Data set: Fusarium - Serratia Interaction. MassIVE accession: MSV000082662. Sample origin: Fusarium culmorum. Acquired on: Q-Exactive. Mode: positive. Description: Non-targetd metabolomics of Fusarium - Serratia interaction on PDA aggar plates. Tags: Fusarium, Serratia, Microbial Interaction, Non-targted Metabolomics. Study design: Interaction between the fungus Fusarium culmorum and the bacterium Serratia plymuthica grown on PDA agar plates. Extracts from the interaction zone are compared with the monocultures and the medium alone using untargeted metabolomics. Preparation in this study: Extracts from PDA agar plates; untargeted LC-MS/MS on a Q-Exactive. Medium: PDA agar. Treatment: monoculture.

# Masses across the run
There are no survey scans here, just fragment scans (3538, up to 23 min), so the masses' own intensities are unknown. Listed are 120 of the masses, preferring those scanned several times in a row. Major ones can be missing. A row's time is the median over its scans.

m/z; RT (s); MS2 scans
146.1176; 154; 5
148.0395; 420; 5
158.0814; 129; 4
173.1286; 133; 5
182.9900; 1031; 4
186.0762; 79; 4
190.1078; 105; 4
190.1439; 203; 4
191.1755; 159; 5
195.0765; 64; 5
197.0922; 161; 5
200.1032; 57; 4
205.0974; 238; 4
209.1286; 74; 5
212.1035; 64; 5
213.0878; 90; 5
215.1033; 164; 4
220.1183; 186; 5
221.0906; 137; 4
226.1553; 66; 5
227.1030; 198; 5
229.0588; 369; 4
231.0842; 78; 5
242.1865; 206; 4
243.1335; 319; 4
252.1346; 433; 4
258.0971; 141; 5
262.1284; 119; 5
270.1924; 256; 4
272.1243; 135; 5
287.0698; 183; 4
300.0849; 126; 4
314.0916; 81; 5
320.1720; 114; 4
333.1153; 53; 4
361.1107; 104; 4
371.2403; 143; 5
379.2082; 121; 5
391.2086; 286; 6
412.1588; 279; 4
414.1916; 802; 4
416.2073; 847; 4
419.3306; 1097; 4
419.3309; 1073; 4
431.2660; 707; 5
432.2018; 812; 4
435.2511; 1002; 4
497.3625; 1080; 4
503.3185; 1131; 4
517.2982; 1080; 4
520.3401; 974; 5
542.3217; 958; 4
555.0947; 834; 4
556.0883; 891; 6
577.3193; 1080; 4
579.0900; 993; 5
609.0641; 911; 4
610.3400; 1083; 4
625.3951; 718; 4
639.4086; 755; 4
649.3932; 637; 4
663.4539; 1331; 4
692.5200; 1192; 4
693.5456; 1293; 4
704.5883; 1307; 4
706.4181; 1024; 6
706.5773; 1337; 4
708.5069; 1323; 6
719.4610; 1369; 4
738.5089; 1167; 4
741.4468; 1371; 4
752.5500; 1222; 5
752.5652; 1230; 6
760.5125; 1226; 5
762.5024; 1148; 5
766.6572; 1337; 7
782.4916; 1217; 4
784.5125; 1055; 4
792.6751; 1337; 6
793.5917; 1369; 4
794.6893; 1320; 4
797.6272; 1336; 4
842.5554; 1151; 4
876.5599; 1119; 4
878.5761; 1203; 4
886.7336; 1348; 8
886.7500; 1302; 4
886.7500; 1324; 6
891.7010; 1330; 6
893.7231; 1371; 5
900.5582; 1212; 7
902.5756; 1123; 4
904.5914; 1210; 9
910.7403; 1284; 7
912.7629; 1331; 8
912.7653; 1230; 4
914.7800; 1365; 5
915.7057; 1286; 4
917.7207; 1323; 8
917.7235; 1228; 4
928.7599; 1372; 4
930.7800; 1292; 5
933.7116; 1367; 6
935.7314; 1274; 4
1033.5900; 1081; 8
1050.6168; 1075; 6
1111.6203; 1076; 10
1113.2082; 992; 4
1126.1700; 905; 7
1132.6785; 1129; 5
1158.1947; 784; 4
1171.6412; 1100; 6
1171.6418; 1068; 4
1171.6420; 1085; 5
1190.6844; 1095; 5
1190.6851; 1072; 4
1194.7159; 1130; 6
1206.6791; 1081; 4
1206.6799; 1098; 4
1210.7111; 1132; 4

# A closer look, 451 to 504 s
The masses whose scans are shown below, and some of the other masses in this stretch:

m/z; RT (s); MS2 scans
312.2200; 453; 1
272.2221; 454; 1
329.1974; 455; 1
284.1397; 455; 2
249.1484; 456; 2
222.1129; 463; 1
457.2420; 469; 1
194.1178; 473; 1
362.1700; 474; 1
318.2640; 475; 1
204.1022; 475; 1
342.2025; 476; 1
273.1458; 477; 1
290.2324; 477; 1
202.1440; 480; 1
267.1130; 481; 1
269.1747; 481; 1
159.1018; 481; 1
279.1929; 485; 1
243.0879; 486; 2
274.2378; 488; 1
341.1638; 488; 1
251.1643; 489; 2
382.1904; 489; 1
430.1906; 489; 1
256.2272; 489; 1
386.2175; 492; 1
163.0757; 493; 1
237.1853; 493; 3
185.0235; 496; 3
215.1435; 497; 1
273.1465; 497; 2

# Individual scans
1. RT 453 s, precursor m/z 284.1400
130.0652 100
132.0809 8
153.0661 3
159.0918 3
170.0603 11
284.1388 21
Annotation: [M+H]+, C16H17N3O2, O=C1NC(Cc2c[nH]c3ccccc23)C(=O)N2CCCC12, cyclo(L-Trp-L-Pro) [level 2]. Compound class: Organic acids and derivatives / Carboxylic acids and derivatives.
Annotated peaks:
  284.1388 C16H18N3O2+ (precursor)
  170.0603 C11H8NO+
  159.0918 C10H11N2+ tryptophan immonium
  153.0661 C7H9N2O2+
  132.0809 C9H10N+
  130.0652 C9H8N+ indolylmethyl (quinolinium)

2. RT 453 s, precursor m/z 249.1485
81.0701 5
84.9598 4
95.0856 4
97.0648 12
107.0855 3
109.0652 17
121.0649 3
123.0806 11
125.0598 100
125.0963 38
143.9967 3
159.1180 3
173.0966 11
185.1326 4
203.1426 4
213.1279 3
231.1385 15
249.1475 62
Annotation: The ion is C15H21O3+. Estimated probability 1.00. Class: Organooxygen compounds.
Annotated peaks:
  249.1475 C15H21O3+ (precursor)
  231.1385 C15H19O2+ (loss of H2O)
  203.1426 C14H19O+ (loss of CH2O2)
  173.0966 C12H13O+ (loss of C3H8O2)
  125.0963 C8H13O+
  125.0598 C7H9O2+
  123.0806 C8H11O+
  109.0652 C7H9O+
  97.0648 C6H9O+
  95.0856 C7H11+
  81.0701 C6H9+

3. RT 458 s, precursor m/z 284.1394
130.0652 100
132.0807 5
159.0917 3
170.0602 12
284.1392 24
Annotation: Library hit: cyclo(L-Trp-L-Pro); C16H17N3O2; [M+H]+; O=C1NC(Cc2c[nH]c3ccccc23)C(=O)N2CCCC12. Belongs to Organic acids and derivatives / Carboxylic acids and derivatives.
Annotated peaks:
  284.1392 C16H18N3O2+ (precursor)
  170.0602 C11H8NO+
  159.0917 C10H11N2+ tryptophan immonium
  132.0807 C9H10N+
  130.0652 C9H8N+ indolylmethyl (quinolinium)

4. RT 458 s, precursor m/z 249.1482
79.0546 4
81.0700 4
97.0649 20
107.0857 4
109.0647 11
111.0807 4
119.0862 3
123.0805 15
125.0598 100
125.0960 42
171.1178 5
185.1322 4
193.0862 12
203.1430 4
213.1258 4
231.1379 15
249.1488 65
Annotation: The ion is C15H21O3+. Estimated probability 1.00. Class: Organooxygen compounds.
Annotated peaks:
  249.1488 C15H21O3+ (precursor)
  231.1379 C15H19O2+ (loss of H2O)
  203.1430 C14H19O+ (loss of CH2O2)
  193.0862 C11H13O3+ (loss of C4H8)
  185.1322 C14H17+ (loss of CH2O2 + H2O)
  171.1178 C13H15+ (loss of C2H6O3)
  125.0960 C8H13O+
  125.0598 C7H9O2+
  123.0805 C8H11O+
  109.0647 C7H9O+
  97.0649 C6H9O+
  81.0700 C6H9+
  79.0546 C6H7+

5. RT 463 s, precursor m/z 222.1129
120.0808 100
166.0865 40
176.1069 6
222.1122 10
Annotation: [M+H]+ of C12H15NO3, probably 3-phenyl-2-(propanoylamino)propanoic acid, CCC(=O)NC(Cc1ccccc1)C(=O)O. Estimated probability 0.74. Class: Carboxylic acids and derivatives.
Annotated peaks:
  222.1122 C12H16NO3+ (precursor)
  176.1069 C11H14NO+ (loss of CH2O2)
  166.0865 C9H12NO2+ (loss of C3H4O)
  120.0808 C8H10N+ phenylalanine immonium
Candidates for C12H15NO3 [M+H]+, with the chance of each:
  3-phenyl-2-(propanoylamino)propanoic acid, CCC(=O)NC(Cc1ccccc1)C(=O)O (74%)
  other (26%)

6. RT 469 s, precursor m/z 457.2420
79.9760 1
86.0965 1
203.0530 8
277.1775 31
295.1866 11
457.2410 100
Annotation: Ion C21H38NaO9+, likely [M+Na]+ of C21H38O9; structure open. Estimated probability 0.99.
Annotated peaks:
  457.2410 C21H38NaO9+ (precursor)
  295.1866 C15H28NaO4+
  277.1775 C15H26NaO3+
  203.0530 C6H12NaO6+

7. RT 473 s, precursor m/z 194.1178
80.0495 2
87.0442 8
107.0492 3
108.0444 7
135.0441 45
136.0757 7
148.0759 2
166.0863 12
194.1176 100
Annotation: Ion C11H16NO2+, likely [M+H]+ of C11H15NO2; structure open. Estimated probability 0.82.
Annotated peaks:
  194.1176 C11H16NO2+ (precursor)
  166.0863 C9H12NO2+ (loss of C2H4)
  136.0757 C8H10NO+ (loss of C3H6O)
  135.0441 C8H7O2+ (loss of C3H9N)
  108.0444 C6H6NO+ (loss of C5H10O)
  107.0492 C7H7O+ (loss of C4H9NO)
  87.0442 C4H7O2+
Candidates, with the chance of each:
  isoproterenol, CC(C)NCC(O)c1ccc(O)c(O)c1 as [M+H-H2O]+ (5%)
  2-phenyl-2-(propylamino)acetic acid, CCCNC(C(=O)O)c1ccccc1 as [M+H]+ (5%)
  2-phenyl-2-(propan-2-ylamino)acetic acid, CC(C)NC(C(=O)O)c1ccccc1 as [M+H]+ (3%)
  other (87%)

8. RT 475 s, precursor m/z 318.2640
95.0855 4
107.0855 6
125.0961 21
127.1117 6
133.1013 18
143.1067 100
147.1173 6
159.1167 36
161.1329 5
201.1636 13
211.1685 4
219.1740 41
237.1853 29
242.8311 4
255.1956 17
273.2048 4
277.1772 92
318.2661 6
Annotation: Ion formula probably C17H36NO4+. Estimated probability 0.70.
Annotated peaks:
  318.2661 C17H36NO4+ (precursor)
  273.2048 C15H29O4+ (loss of C2H7N)
  255.1956 C15H27O3+
  237.1853 C15H25O2+
  219.1740 C15H23O+
  201.1636 C15H21+
  161.1329 C12H17+
  159.1167 C12H15+
  147.1173 C11H15+
  143.1067 C8H15O2+
  133.1013 C10H13+
  127.1117 C8H15O+
  125.0961 C8H13O+
  107.0855 C8H11+

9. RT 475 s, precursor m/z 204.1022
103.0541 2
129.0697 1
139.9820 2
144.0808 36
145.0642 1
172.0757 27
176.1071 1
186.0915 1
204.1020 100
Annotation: The ion is C12H14NO2+. Estimated probability 1.00.
Annotated peaks:
  204.1020 C12H14NO2+ (precursor)
  172.0757 C11H10NO+ (loss of CH4O)
  144.0808 C10H10N+ (loss of C2H4O2)
  103.0541 C8H7+

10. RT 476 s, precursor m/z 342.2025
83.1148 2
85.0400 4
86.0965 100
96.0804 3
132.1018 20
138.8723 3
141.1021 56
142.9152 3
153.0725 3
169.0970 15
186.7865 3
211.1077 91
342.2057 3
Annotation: Ion C16H28N3O5+, likely [M+H]+ of C16H27N3O5; structure open. Estimated probability 0.97. Class: Carboxylic acids and derivatives.
Annotated peaks:
  342.2057 C16H28N3O5+ (precursor)
  211.1077 C10H15N2O3+
  169.0970 C8H13N2O2+
  141.1021 C7H13N2O+
  132.1018 C6H14NO2+
  86.0965 C5H12N+
  85.0400 C3H5N2O+

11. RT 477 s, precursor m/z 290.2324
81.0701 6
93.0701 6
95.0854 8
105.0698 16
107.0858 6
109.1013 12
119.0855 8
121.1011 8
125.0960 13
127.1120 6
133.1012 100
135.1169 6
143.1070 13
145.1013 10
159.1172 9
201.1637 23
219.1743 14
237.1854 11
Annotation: Ion C15H32NO4+, likely [M+NH4]+ of C15H28O4; structure open. Estimated probability 0.84.
Annotated peaks:
  237.1854 C15H25O2+ (loss of 2 H2O + NH3)
  219.1743 C15H23O+
  201.1637 C15H21+
  159.1172 C12H15+
  145.1013 C11H13+
  143.1070 C8H15O2+
  135.1169 C10H15+
  133.1012 C10H13+
  127.1120 C8H15O+
  125.0960 C8H13O+
  121.1011 C9H13+
  119.0855 C9H11+
  109.1013 C8H13+
  107.0858 C8H11+
  105.0698 C8H9+
  95.0854 C7H11+
  93.0701 C7H9+
  81.0701 C6H9+

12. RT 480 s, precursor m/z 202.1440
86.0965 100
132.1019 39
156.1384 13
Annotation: Ion C10H20NO3+, likely [M+H]+ of C10H19NO3; structure open. Estimated probability 1.00. Class: Carboxylic acids and derivatives.
Annotated peaks:
  156.1384 C9H18NO+ (loss of CH2O2)
  132.1019 C6H14NO2+ (loss of C4H6O)
  86.0965 C5H12N+

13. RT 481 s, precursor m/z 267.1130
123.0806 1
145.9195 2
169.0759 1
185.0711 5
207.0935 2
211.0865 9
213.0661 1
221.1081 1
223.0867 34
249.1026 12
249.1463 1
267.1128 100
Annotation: The ion is C16H15N2O2+. Estimated probability 1.00.
Annotated peaks:
  267.1128 C16H15N2O2+ (precursor)
  249.1026 C16H13N2O+ (loss of H2O)
  223.0867 C14H11N2O+ (loss of C2H4O)
  213.0661 C12H9N2O2+ (loss of C4H6)
  211.0865 C13H11N2O+ (loss of C3H4O)
  185.0711 C11H9N2O+ (loss of C5H6O)
  169.0759 C11H9N2+ (loss of C5H6O2)

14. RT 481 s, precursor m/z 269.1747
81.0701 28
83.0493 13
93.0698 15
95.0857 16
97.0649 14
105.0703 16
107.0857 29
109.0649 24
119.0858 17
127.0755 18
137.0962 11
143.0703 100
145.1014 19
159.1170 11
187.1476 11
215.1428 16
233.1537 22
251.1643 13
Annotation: The ion is C15H25O4+. Estimated probability 0.95.
Annotated peaks:
  251.1643 C15H23O3+ (loss of H2O)
  233.1537 C15H21O2+ (loss of 2 H2O)
  215.1428 C15H19O+ (loss of 3 H2O)
  187.1476 C14H19+
  159.1170 C12H15+
  145.1014 C11H13+
  143.0703 C7H11O3+
  137.0962 C9H13O+
  127.0755 C7H11O2+
  119.0858 C9H11+
  109.0649 C7H9O+
  107.0857 C8H11+
  105.0703 C8H9+
  97.0649 C6H9O+
  95.0857 C7H11+
  93.0698 C7H9+
  83.0493 C5H7O+
  81.0701 C6H9+

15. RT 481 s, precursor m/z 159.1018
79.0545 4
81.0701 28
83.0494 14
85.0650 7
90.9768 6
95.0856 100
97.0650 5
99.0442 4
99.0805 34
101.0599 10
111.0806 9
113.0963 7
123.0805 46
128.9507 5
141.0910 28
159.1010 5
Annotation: The ion is C8H15O3+. Estimated probability 1.00.
Annotated peaks:
  159.1010 C8H15O3+ (precursor)
  141.0910 C8H13O2+ (loss of H2O)
  123.0805 C8H11O+ (loss of 2 H2O)
  113.0963 C7H13O+ (loss of CH2O2)
  111.0806 C7H11O+ (loss of CH4O2)
  101.0599 C5H9O2+ (loss of C3H6O)
  99.0805 C6H11O+ (loss of C2H4O2)
  99.0442 C5H7O2+ (loss of C3H8O)
  97.0650 C6H9O+ (loss of C2H6O2)
  95.0856 C7H11+ (loss of CH2O2 + H2O)
  85.0650 C5H9O+ (loss of C3H6O2)
  83.0494 C5H7O+ (loss of C3H8O2)
  81.0701 C6H9+ (loss of C2H6O3)

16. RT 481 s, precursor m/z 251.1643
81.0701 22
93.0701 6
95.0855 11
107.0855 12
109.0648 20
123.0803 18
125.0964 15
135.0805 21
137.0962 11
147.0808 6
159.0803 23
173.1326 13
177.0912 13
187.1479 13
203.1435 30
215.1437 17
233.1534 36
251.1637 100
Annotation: The ion is C15H23O3+. Estimated probability 1.00.
Annotated peaks:
  251.1637 C15H23O3+ (precursor)
  233.1534 C15H21O2+ (loss of H2O)
  215.1437 C15H19O+ (loss of 2 H2O)
  203.1435 C14H19O+ (loss of CH4O2)
  187.1479 C14H19+ (loss of CH2O2 + H2O)
  177.0912 C11H13O2+ (loss of C4H10O)
  173.1326 C13H17+ (loss of C2H6O3)
  147.0808 C10H11O+
  137.0962 C9H13O+
  135.0805 C9H11O+
  125.0964 C8H13O+
  123.0803 C8H11O+
  109.0648 C7H9O+
  107.0855 C8H11+
  95.0855 C7H11+
  93.0701 C7H9+
  81.0701 C6H9+

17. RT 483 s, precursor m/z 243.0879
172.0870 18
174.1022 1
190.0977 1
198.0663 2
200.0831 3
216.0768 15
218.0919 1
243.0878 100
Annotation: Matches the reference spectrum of lumichrome. Formula C12H10N4O2, ion [M+H]+, structure Cc1cc2nc3nc(O)nc(O)c3nc2cc1C. Class: Organoheterocyclic compounds > Pteridines and derivatives.
Annotated peaks:
  243.0878 C12H11N4O2+ (precursor)
  216.0768 C11H10N3O2+ (loss of HCN)
  198.0663 C11H8N3O+ (loss of CH3NO)
  172.0870 C10H10N3+ (loss of C2HNO2)

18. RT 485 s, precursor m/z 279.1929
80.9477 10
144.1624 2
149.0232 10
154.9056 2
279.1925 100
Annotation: Ion formula probably C15H28NaO3+. Another ion of the same compound would help confirm this.

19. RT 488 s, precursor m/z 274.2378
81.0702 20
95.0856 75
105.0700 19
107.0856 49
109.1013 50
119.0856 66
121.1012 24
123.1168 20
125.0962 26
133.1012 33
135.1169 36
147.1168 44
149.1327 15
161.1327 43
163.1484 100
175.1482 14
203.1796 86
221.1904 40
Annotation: Ion C15H32NO3+, likely [M+NH4]+ of C15H28O3; structure open. Estimated probability 0.78.
Annotated peaks:
  221.1904 C15H25O+ (loss of 2 H2O + NH3)
  203.1796 C15H23+
  175.1482 C13H19+
  163.1484 C12H19+
  161.1327 C12H17+
  149.1327 C11H17+
  147.1168 C11H15+
  135.1169 C10H15+
  133.1012 C10H13+
  125.0962 C8H13O+
  123.1168 C9H15+
  121.1012 C9H13+
  119.0856 C9H11+
  109.1013 C8H13+
  107.0856 C8H11+
  105.0700 C8H9+
  95.0856 C7H11+
  81.0702 C6H9+

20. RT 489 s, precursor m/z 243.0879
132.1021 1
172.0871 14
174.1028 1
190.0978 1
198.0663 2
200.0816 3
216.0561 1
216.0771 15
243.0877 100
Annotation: Level 2: lumichrome | C12H10N4O2 | [M+H]+ | Cc1cc2nc3nc(O)nc(O)c3nc2cc1C A positional isomer or stereoisomer could give the same spectrum. (Organoheterocyclic compounds / Pteridines and derivatives).
Annotated peaks:
  243.0877 C12H11N4O2+ (precursor)
  216.0771 C11H10N3O2+ (loss of HCN)
  200.0816 C11H10N3O+ (loss of HNCO)
  198.0663 C11H8N3O+ (loss of CH3NO)
  172.0871 C10H10N3+ (loss of C2HNO2)

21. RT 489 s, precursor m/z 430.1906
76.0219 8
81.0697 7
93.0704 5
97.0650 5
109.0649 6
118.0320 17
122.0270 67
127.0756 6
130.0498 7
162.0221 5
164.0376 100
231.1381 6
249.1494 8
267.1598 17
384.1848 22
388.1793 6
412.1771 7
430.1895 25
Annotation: Ion formula probably C20H32NO7S+. Estimated probability 0.86.
Annotated peaks:
  430.1895 C20H32NO7S+ (precursor)
  412.1771 C20H30NO6S+ (loss of H2O)
  388.1793 C18H30NO6S+ (loss of C2H2O)
  384.1848 C19H30NO5S+ (loss of CH2O2)
  267.1598 C15H23O4+
  249.1494 C15H21O3+
  231.1381 C15H19O2+
  164.0376 C5H10NO3S+
  162.0221 C5H8NO3S+
  130.0498 C5H8NO3+
  127.0756 C7H11O2+
  122.0270 C3H8NO2S+
  118.0320 C4H8NOS+
  109.0649 C7H9O+
  97.0650 C6H9O+
  93.0704 C7H9+
  81.0697 C6H9+
  76.0219 C2H6NS+

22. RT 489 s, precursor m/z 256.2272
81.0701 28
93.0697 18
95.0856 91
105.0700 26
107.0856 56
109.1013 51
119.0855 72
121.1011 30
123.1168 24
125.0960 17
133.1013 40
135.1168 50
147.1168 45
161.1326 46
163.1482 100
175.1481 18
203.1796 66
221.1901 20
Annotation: Ion C15H30NO2+, likely [M+NH4]+ of C15H26O2; structure open. Estimated probability 0.89.
Annotated peaks:
  221.1901 C15H25O+ (loss of H2O + NH3)
  203.1796 C15H23+ (loss of 2 H2O + NH3)
  175.1481 C13H19+
  163.1482 C12H19+
  161.1326 C12H17+
  135.1168 C10H15+
  133.1013 C10H13+
  125.0960 C8H13O+
  123.1168 C9H15+
  121.1011 C9H13+
  119.0855 C9H11+
  109.1013 C8H13+
  107.0856 C8H11+
  105.0700 C8H9+
  95.0856 C7H11+
  93.0697 C7H9+
  81.0701 C6H9+

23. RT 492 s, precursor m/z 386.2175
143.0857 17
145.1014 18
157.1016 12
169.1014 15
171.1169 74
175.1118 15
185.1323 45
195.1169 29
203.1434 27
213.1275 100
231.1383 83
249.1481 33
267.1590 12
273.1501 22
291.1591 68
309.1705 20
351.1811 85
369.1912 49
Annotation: Ion C19H32NO7+, likely [M+NH4]+ of C19H28O7; structure open. Estimated probability 1.00. Class: Prenol lipids.
Annotated peaks:
  369.1912 C19H29O7+ (loss of NH3)
  351.1811 C19H27O6+ (loss of H2O + NH3)
  309.1705 C17H25O5+ (loss of C2H7NO2)
  291.1591 C17H23O4+
  273.1501 C17H21O3+
  267.1590 C15H23O4+
  249.1481 C15H21O3+
  203.1434 C14H19O+
  195.1169 C15H15+
  185.1323 C14H17+
  175.1118 C12H15O+
  171.1169 C13H15+
  169.1014 C13H13+
  157.1016 C12H13+
  145.1014 C11H13+
  143.0857 C11H11+

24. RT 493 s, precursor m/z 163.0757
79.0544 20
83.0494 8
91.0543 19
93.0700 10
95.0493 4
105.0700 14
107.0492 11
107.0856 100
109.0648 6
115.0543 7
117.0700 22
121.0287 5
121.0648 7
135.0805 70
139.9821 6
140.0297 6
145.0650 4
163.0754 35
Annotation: The ion is C10H11O2+. Estimated probability 1.00.
Annotated peaks:
  163.0754 C10H11O2+ (precursor)
  145.0650 C10H9O+ (loss of H2O)
  135.0805 C9H11O+ (loss of CO)
  121.0648 C8H9O+ (loss of C2H2O)
  121.0287 C7H5O2+ (loss of C3H6)
  117.0700 C9H9+ (loss of CH2O2)
  115.0543 C9H7+ (loss of CH4O2)
  109.0648 C7H9O+ (loss of C3H2O)
  107.0856 C8H11+ (loss of C2O2)
  107.0492 C7H7O+ (loss of C3H4O)
  105.0700 C8H9+ (loss of C2H2O2)
  95.0493 C6H7O+ (loss of C4H4O)
  93.0700 C7H9+ (loss of C3H2O2)
  91.0543 C7H7+ (loss of C3H4O2)
  83.0494 C5H7O+ (loss of C5H4O)
  79.0544 C6H7+ (loss of C4H4O2)

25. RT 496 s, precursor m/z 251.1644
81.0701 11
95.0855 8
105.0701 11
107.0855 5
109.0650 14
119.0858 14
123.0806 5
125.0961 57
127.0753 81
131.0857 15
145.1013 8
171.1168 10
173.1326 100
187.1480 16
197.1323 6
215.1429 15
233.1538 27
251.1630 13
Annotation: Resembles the [M+H]+ spectrum of 7-methylidene-10-oxo-4-propan-2-ylundec-5-enoic acid (C=C(C=CC(CCC(=O)O)C(C)C)CCC(C)=O, m/z 253.1798); the precursor differs by -H2. (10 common, 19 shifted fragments) Formula C15H22O3, [M+H]+. The scaffold is a hypothesis.
Annotated peaks:
  251.1630 C15H23O3+ (precursor)
  233.1538 C15H21O2+ (loss of H2O)
  215.1429 C15H19O+ (loss of 2 H2O)
  197.1323 C15H17+ (loss of 3 H2O)
  187.1480 C14H19+ (loss of CH2O2 + H2O)
  173.1326 C13H17+ (loss of C2H6O3)
  171.1168 C13H15+
  145.1013 C11H13+
  131.0857 C10H11+
  127.0753 C7H11O2+
  125.0961 C8H13O+
  123.0806 C8H11O+
  119.0858 C9H11+
  109.0650 C7H9O+
  107.0855 C8H11+
  105.0701 C8H9+
  95.0855 C7H11+
  81.0701 C6H9+

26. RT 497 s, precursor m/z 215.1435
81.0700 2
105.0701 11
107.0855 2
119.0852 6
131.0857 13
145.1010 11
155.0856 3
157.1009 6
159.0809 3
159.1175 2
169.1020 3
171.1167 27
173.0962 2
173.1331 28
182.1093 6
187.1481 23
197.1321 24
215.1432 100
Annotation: The ion is C15H19O+. Estimated probability 1.00.
Annotated peaks:
  215.1432 C15H19O+ (precursor)
  197.1321 C15H17+ (loss of H2O)
  187.1481 C14H19+ (loss of CO)
  182.1093 C14H14+•
  173.1331 C13H17+ (loss of C2H2O)
  173.0962 C12H13O+ (loss of C3H6)
  171.1167 C13H15+ (loss of C2H4O)
  169.1020 C13H13+ (loss of C2H6O)
  159.1175 C12H15+ (loss of C3H4O)
  159.0809 C11H11O+ (loss of C4H8)
  157.1009 C12H13+ (loss of C3H6O)
  155.0856 C12H11+ (loss of C3H8O)
  145.1010 C11H13+ (loss of C4H6O)
  131.0857 C10H11+ (loss of C5H8O)
  119.0852 C9H11+ (loss of C6H8O)
  107.0855 C8H11+
  105.0701 C8H9+
  81.0700 C6H9+

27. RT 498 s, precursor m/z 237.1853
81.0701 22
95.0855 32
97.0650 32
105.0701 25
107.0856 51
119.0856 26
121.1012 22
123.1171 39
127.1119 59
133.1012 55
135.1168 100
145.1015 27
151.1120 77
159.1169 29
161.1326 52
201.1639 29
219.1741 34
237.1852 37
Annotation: Ion C15H25O2+, likely [M+H]+ of C15H24O2; structure open. Estimated probability 0.93.
Annotated peaks:
  237.1852 C15H25O2+ (precursor)
  219.1741 C15H23O+ (loss of H2O)
  201.1639 C15H21+ (loss of 2 H2O)
  161.1326 C12H17+ (loss of C3H8O2)
  159.1169 C12H15+
  151.1120 C10H15O+ (loss of C5H10O)
  135.1168 C10H15+
  133.1012 C10H13+
  127.1119 C8H15O+
  123.1171 C9H15+
  121.1012 C9H13+
  119.0856 C9H11+
  107.0856 C8H11+
  105.0701 C8H9+
  97.0650 C6H9O+
  95.0855 C7H11+
  81.0701 C6H9+

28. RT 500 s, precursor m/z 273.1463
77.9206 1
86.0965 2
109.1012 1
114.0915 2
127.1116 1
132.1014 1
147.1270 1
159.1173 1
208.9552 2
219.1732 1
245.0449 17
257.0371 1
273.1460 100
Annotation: By mass alone: 159.1173 C12H15+, 114.0915 C6H12NO+, 109.1012 C8H13+, 86.0965 C5H12N+.

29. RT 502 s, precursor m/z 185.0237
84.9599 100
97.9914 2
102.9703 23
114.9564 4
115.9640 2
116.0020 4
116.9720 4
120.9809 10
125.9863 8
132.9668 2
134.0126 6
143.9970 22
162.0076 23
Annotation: Likely calcium adduct ion: CaC5H9N2O3+. Estimated probability 0.93.

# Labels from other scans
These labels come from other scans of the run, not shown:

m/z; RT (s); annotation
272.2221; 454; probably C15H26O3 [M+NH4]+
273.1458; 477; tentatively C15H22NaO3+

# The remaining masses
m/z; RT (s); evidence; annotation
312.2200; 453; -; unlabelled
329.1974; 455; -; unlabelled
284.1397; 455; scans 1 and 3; putatively cyclo(L-Trp-L-Pro), C16H17N3O2 [M+H]+
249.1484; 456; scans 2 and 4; C15H21O3+
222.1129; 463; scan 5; likely 3-phenyl-2-(propanoylamino)propanoic acid, C12H15NO3 [M+H]+
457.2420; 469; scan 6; probably C21H38O9 [M+Na]+
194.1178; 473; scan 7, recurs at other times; probably C11H15NO2 [M+H]+ (perhaps background, or a peak's tail)
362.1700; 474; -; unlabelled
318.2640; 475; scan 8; tentatively C17H36NO4+
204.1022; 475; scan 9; C12H14NO2+
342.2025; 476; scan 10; probably C16H27N3O5 [M+H]+
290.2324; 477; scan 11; probably C15H28O4 [M+NH4]+
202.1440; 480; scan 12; probably C10H19NO3 [M+H]+
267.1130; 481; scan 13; C16H15N2O2+
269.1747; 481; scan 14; C15H25O4+
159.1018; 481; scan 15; C8H15O3+
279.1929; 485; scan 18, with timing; probably [M+Na]+ of the molecule that gives 274.2378 (C15H28O3)
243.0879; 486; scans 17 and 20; putatively lumichrome, C12H10N4O2 [M+H]+
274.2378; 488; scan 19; probably C15H28O3 [M+NH4]+
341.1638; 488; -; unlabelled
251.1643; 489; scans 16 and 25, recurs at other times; probably C15H22O3 [M+H]+ (perhaps background, or a peak's tail)
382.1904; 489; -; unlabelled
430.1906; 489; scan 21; tentatively C20H32NO7S+
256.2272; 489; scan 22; probably C15H26O2 [M+NH4]+
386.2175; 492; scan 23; probably C19H28O7 [M+NH4]+
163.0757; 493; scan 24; C10H11O2+
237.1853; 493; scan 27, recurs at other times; probably C15H24O2 [M+H]+ (perhaps background, or a peak's tail)
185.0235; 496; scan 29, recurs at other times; probably a calcium adduct ion (perhaps background, or a peak's tail)
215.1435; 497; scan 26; C15H19O+
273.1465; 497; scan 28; unlabelled

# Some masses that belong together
- At 488 s, 2 masses probably come from one molecule, C15H28O3: 274.2378 [M+NH4]+ and 279.1929 [M+Na]+.